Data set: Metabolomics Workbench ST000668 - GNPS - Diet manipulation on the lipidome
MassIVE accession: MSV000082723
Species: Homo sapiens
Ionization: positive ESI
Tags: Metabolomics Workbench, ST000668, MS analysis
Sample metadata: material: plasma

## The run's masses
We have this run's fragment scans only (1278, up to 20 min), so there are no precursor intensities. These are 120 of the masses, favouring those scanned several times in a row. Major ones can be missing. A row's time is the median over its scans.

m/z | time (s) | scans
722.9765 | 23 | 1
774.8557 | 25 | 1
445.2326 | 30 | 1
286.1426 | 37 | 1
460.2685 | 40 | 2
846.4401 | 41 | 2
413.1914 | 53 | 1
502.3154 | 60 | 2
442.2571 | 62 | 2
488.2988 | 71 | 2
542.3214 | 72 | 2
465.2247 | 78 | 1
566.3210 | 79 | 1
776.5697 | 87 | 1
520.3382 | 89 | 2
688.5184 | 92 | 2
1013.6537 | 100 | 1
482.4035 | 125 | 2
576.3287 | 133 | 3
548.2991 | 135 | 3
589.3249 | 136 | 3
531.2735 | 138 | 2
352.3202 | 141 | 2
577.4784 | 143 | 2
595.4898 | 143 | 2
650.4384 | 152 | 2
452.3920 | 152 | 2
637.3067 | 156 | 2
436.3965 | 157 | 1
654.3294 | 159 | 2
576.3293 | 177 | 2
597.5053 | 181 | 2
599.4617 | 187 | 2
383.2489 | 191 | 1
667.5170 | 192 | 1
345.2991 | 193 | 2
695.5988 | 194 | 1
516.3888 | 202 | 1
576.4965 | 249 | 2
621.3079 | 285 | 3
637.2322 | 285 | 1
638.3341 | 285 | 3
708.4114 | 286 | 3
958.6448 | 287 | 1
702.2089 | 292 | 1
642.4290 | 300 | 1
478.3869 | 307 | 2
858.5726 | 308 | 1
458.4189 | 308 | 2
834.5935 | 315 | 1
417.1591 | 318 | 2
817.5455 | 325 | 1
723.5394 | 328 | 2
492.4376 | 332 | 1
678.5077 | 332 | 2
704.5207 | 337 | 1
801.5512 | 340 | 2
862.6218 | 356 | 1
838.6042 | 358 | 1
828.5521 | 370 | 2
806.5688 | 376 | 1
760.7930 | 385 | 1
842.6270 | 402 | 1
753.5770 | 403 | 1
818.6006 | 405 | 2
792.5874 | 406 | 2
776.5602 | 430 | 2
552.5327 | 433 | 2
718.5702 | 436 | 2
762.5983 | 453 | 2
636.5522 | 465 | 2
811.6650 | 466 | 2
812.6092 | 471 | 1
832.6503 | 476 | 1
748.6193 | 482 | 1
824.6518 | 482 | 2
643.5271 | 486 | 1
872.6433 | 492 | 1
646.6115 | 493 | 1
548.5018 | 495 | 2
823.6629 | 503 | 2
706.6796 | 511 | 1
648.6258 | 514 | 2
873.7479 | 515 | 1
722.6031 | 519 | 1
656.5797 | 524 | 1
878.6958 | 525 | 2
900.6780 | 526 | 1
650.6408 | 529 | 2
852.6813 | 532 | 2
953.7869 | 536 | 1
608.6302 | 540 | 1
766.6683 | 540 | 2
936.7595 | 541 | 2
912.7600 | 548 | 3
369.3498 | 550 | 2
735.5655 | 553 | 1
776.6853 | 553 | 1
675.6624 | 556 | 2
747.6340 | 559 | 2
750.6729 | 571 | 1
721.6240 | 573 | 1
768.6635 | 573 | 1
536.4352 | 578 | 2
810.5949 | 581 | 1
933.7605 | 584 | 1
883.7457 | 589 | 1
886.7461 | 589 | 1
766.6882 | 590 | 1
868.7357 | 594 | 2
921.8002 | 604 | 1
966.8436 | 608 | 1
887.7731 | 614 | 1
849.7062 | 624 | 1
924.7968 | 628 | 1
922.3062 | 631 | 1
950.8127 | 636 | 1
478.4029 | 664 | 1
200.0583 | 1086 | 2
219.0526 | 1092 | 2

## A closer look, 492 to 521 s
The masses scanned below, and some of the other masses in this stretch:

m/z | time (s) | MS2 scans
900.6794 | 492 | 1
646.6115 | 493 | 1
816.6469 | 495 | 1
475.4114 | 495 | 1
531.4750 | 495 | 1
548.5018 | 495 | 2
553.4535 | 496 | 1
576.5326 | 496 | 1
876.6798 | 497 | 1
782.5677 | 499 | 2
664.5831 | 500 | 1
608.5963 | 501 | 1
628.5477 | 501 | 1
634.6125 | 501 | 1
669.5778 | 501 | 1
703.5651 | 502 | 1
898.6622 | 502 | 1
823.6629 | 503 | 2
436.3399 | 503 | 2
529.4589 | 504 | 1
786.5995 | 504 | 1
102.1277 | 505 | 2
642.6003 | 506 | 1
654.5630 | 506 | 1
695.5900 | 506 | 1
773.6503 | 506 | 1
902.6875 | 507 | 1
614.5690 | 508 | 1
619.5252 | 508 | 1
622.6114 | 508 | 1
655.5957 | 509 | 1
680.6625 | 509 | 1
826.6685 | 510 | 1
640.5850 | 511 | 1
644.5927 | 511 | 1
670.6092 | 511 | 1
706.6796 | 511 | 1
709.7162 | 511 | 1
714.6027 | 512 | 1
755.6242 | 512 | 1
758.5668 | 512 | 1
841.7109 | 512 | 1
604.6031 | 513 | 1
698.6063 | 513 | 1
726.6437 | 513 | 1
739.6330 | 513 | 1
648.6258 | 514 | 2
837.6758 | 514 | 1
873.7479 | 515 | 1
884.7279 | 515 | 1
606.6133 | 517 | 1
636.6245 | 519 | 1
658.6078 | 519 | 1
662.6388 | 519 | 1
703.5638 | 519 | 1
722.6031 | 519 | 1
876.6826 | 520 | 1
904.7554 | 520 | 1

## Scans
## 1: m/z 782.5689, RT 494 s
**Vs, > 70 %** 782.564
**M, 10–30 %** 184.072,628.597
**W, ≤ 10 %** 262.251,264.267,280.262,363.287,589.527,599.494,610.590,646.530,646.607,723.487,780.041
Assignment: Fragment formulas: 264.267 C18H34N+, 262.251 C18H32N+, 184.072 C5H15NO4P+. Tentative composition C44H81NO8P+.

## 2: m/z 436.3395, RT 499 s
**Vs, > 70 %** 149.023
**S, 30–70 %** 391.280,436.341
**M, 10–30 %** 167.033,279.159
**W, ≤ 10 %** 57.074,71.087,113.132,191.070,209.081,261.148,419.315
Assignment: Assigned ions: 167.033 C8H7O4+, 149.023 C8H5O3+. C26H46NO4+; most likely C26H42O4 as [M+NH4]+. No structure assigned.
Candidates for C26H42O4 [M+NH4]+, with the chance of each:
Dinonyl phthalate, CCCCCCCCCOC(=O)c1ccccc1C(=O)OCCCCCCCCC, p=11%
Octyl decyl phthalate, CCCCCCCCCCOC(=O)c1ccccc1C(=O)OCCCCCCCC, p=5%
1-O-heptyl 2-O-undecyl benzene-1,2-dicarboxylate, CCCCCCCCCCCOC(=O)c1ccccc1C(=O)OCCCCCCC, p=4%
bis(2-ethylheptyl) benzene-1,2-dicarboxylate, CCCCCC(CC)COC(=O)c1ccccc1C(=O)OCC(CC)CCCCC, p=3%
other, p=77%

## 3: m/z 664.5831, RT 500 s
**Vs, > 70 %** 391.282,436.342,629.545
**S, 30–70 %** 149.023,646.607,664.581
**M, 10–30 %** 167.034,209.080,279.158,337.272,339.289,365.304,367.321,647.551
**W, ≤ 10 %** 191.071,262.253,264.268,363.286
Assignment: Precursor loses H2O + NH3 to 629.545. Fragment formulas: 629.545 C41H73O4+, 436.342 C26H46NO4+, 339.289 C21H39O3+, 279.158 C16H23O4+, 167.034 C8H7O4+, 149.023 C8H5O3+. Tentative composition C41H78NO5+.

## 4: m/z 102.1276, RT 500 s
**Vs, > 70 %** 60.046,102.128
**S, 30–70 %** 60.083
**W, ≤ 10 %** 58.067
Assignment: Tentative composition C6H16N+. Some main peaks are unassigned, so the spectrum may be mixed.

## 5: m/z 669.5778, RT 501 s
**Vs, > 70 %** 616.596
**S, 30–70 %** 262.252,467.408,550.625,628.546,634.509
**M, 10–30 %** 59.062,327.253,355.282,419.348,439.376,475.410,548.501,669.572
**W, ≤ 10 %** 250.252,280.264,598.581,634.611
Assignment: Tentative composition C39H77N2O6+. Another ion of the same compound would help confirm this.

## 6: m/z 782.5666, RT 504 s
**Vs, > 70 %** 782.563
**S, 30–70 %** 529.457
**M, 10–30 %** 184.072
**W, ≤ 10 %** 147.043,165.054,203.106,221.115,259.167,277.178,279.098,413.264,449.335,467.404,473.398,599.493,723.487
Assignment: C44H81NO8P+; most likely C44H80NO8P as [M+H]+. No structure assigned.

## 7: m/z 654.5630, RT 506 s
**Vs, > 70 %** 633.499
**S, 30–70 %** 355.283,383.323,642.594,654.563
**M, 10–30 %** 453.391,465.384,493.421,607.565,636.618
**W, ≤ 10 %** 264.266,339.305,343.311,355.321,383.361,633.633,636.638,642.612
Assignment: Tentative composition C39H76NO6+.

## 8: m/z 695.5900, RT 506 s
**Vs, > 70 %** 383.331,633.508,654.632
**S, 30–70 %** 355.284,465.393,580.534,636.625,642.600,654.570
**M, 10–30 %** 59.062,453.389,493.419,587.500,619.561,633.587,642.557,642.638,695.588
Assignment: Tentative composition C41H79N2O6+. Another ion of the same compound would help confirm this. Some main peaks are unassigned, so the spectrum may be mixed.

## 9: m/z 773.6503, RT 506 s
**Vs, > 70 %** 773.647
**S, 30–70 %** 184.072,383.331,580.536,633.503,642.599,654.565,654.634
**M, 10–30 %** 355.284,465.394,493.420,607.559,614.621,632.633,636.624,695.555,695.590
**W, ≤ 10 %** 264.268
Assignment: Precursor loses C2H8NO4P to 632.633. Fragment formulas: 383.331 C27H43O+, 184.072 C5H15NO4P+. Tentative composition C44H90N2O6P+.

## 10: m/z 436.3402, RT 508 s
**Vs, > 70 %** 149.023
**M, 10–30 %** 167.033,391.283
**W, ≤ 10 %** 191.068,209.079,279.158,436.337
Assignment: Precursor loses C2H7N to 391.283. C26H46NO4+; most likely C26H42O4 as [M+NH4]+. No structure assigned. Class: Benzene and substituted derivatives. A better scan would help confirm this.

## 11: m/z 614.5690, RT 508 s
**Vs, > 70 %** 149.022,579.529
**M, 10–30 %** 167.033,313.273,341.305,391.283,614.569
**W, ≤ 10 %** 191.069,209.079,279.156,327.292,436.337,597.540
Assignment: Fragments: 341.305 C21H41O3+, 313.273 C19H37O3+. The ion is C37H76NO5+.

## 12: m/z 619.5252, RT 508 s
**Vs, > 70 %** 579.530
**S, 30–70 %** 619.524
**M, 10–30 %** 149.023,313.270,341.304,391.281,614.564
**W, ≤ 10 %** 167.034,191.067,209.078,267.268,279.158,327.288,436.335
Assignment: Fragment formulas: 391.281 C22H40NaO4+, 341.304 C21H41O3+, 209.078 C9H14NaO4+. Tentative composition C37H72NaO5+.

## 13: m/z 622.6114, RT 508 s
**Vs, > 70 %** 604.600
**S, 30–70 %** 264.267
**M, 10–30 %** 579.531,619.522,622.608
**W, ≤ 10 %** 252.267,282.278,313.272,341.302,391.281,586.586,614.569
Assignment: The fragments point to ceramide: Cer 18:1;O2/22:0, C40H79NO3, [M+H]+. Double-bond positions are not determined.

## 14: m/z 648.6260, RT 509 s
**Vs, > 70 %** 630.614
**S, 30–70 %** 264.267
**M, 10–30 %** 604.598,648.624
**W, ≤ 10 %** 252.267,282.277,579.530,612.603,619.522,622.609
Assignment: ceramide; Cer 18:1;O2/24:1; C42H81NO3; [M+H]+. Double-bond positions are not determined.

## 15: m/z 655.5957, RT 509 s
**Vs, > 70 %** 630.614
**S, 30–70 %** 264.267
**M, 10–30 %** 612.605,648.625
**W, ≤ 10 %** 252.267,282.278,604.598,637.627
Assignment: Reads as inorganic or metal-containing ion.

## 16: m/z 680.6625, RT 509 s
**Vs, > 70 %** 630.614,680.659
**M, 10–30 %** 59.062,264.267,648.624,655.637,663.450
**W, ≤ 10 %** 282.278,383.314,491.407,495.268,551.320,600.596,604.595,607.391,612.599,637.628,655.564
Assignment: Reads as inorganic or metal-containing ion. A better scan would help confirm this.

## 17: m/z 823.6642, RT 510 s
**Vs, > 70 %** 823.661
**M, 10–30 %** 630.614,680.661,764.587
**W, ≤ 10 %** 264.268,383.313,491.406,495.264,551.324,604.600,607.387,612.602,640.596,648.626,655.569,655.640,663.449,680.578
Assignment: C46H93N2NaO6P+; most likely C46H93N2O6P as [M+Na]+. No structure assigned. A better scan would help confirm this.

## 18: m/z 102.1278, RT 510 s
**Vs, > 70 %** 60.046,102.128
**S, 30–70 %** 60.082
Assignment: Tentative composition C6H16N+. Some main peaks are unassigned, so the spectrum may be mixed.

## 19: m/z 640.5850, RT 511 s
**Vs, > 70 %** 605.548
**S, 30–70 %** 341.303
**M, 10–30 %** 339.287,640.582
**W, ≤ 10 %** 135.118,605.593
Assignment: Level 3: DG 18:0_18:1 | C39H74O5 | [M+NH4]+.

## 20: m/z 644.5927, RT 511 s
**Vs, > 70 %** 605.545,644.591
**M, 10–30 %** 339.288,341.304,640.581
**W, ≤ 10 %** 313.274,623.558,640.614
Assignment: Comes out with scan 13, and the two masses fit one molecule, C40H79NO3, as [M+H]+ there and [M+Na]+ here. The ion is then C40H79NNaO3+.

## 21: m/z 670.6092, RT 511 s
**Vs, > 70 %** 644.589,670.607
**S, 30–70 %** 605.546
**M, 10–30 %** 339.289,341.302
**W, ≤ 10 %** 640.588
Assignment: Elutes with scan 14, and the two masses fit one molecule, C42H81NO3, as [M+H]+ there and [M+Na]+ here. A weak lead: Cer 42:2;O2, C42H81NO3, [M+Na]+. A better scan would help confirm this.

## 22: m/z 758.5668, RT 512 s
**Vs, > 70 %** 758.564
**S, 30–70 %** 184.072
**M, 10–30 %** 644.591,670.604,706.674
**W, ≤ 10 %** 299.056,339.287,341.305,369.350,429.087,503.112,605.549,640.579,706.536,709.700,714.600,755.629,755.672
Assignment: phosphatidylcholine; PC 34:2; C42H80NO8P; [M+H]+.

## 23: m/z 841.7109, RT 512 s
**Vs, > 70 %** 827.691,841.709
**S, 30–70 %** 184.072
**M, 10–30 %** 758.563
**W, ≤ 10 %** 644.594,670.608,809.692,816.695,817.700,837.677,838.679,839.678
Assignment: Tentative composition C49H98N2O6P+. A better scan would help confirm this. Some main peaks are unassigned, so the spectrum may be mixed.

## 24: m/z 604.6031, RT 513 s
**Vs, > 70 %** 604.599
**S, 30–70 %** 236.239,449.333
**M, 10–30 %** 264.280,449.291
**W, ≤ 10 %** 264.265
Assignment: Tentative composition C40H78NO2+. A better scan would help confirm this.

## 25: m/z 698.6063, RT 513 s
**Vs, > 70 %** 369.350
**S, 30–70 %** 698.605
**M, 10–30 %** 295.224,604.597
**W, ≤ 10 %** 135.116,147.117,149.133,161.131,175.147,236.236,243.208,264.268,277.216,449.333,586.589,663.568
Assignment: Peaks explained: 369.350 C27H45+, 295.224 C18H31O3+. C45H80NO4+; most likely C45H76O4 as [M+NH4]+. No structure assigned.

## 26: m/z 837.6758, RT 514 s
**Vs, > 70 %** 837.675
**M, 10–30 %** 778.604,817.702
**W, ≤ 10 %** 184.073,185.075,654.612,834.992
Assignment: Precursor loses C3H9N to 778.604. Probably SM 42:1;O2, C47H95N2O6P, as [M+Na]+.

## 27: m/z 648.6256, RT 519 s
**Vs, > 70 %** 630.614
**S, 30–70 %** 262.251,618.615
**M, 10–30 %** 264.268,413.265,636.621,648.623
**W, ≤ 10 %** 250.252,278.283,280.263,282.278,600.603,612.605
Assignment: Peaks explained: 630.614 C42H80NO2+, 618.615 C41H80NO2+. The ion is C42H82NO3+.

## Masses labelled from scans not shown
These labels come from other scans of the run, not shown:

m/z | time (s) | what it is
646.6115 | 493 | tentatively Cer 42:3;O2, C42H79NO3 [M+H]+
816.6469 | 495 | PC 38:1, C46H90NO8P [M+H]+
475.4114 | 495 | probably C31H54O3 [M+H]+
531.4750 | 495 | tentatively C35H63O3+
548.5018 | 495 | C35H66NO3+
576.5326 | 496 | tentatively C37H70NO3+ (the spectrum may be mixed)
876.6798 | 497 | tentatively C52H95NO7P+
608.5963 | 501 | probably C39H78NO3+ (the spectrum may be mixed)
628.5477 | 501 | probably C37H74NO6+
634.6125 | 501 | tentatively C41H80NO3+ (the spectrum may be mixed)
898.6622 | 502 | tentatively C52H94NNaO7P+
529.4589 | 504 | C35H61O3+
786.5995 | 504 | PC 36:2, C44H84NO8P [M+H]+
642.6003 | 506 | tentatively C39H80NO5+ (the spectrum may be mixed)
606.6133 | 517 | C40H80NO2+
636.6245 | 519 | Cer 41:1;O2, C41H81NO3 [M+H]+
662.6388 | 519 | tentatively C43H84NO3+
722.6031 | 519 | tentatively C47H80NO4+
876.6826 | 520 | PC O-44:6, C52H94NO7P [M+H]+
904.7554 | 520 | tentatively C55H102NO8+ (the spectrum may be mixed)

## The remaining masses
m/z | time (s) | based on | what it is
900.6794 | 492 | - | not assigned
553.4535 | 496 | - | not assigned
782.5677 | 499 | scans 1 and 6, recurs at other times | probably C44H80NO8P [M+H]+ (perhaps background, or a peak's tail)
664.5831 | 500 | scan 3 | tentatively C41H78NO5+
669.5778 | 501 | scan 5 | tentatively C39H77N2O6+
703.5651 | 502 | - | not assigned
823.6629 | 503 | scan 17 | probably C46H93N2O6P [M+Na]+
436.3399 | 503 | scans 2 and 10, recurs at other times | probably C26H42O4 [M+NH4]+ (perhaps background, or a peak's tail)
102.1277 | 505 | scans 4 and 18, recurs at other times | tentatively C6H16N+ (the spectrum may be mixed) (perhaps background, or a peak's tail)
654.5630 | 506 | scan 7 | tentatively C39H76NO6+
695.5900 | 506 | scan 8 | tentatively C41H79N2O6+ (the spectrum may be mixed)
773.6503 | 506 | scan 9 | tentatively C44H90N2O6P+
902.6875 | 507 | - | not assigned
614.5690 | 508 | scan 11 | probably C37H76NO5+
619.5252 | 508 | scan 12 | tentatively C37H72NaO5+
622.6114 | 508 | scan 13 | Cer 18:1;O2/22:0, C40H79NO3 [M+H]+
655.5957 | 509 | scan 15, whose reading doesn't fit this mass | not assigned
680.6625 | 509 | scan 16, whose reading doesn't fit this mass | not assigned
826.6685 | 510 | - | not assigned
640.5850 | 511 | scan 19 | DG 18:0_18:1, C39H74O5 [M+NH4]+
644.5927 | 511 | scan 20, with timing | probably [M+Na]+ of the molecule that gives 622.6114 (Cer 18:1;O2/22:0)
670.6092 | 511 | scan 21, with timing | probably [M+Na]+ of the molecule that gives 648.6258 (Cer 18:1;O2/24:1)
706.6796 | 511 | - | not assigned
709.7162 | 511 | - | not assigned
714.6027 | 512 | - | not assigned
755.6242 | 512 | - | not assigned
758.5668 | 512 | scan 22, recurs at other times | PC 34:2, C42H80NO8P [M+H]+ (perhaps background, or a peak's tail)
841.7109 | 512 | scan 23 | tentatively C49H98N2O6P+ (the spectrum may be mixed)
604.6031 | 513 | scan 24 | tentatively C40H78NO2+
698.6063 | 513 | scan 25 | probably C45H76O4 [M+NH4]+
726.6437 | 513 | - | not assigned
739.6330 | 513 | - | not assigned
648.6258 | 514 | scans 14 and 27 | Cer 18:1;O2/24:1, C42H81NO3 [M+H]+
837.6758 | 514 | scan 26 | likely SM 42:1;O2, C47H95N2O6P [M+Na]+
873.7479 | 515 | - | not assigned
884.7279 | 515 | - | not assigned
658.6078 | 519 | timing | probably [M+Na]+ of the molecule that gives 636.6245 (Cer 41:1;O2)
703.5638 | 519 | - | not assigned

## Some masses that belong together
- At 508 s, 2 masses probably come from one molecule, Cer 18:1;O2/22:0 (C40H79NO3): 622.6114 [M+H]+ and 644.5927 [M+Na]+.
- At 514 s, 2 masses probably come from one molecule, Cer 18:1;O2/24:1 (C42H81NO3): 648.6258 [M+H]+ and 670.6092 [M+Na]+.
- At 519 s, 2 masses probably come from one molecule, Cer 41:1;O2 (C41H81NO3): 636.6245 [M+H]+ and 658.6078 [M+Na]+.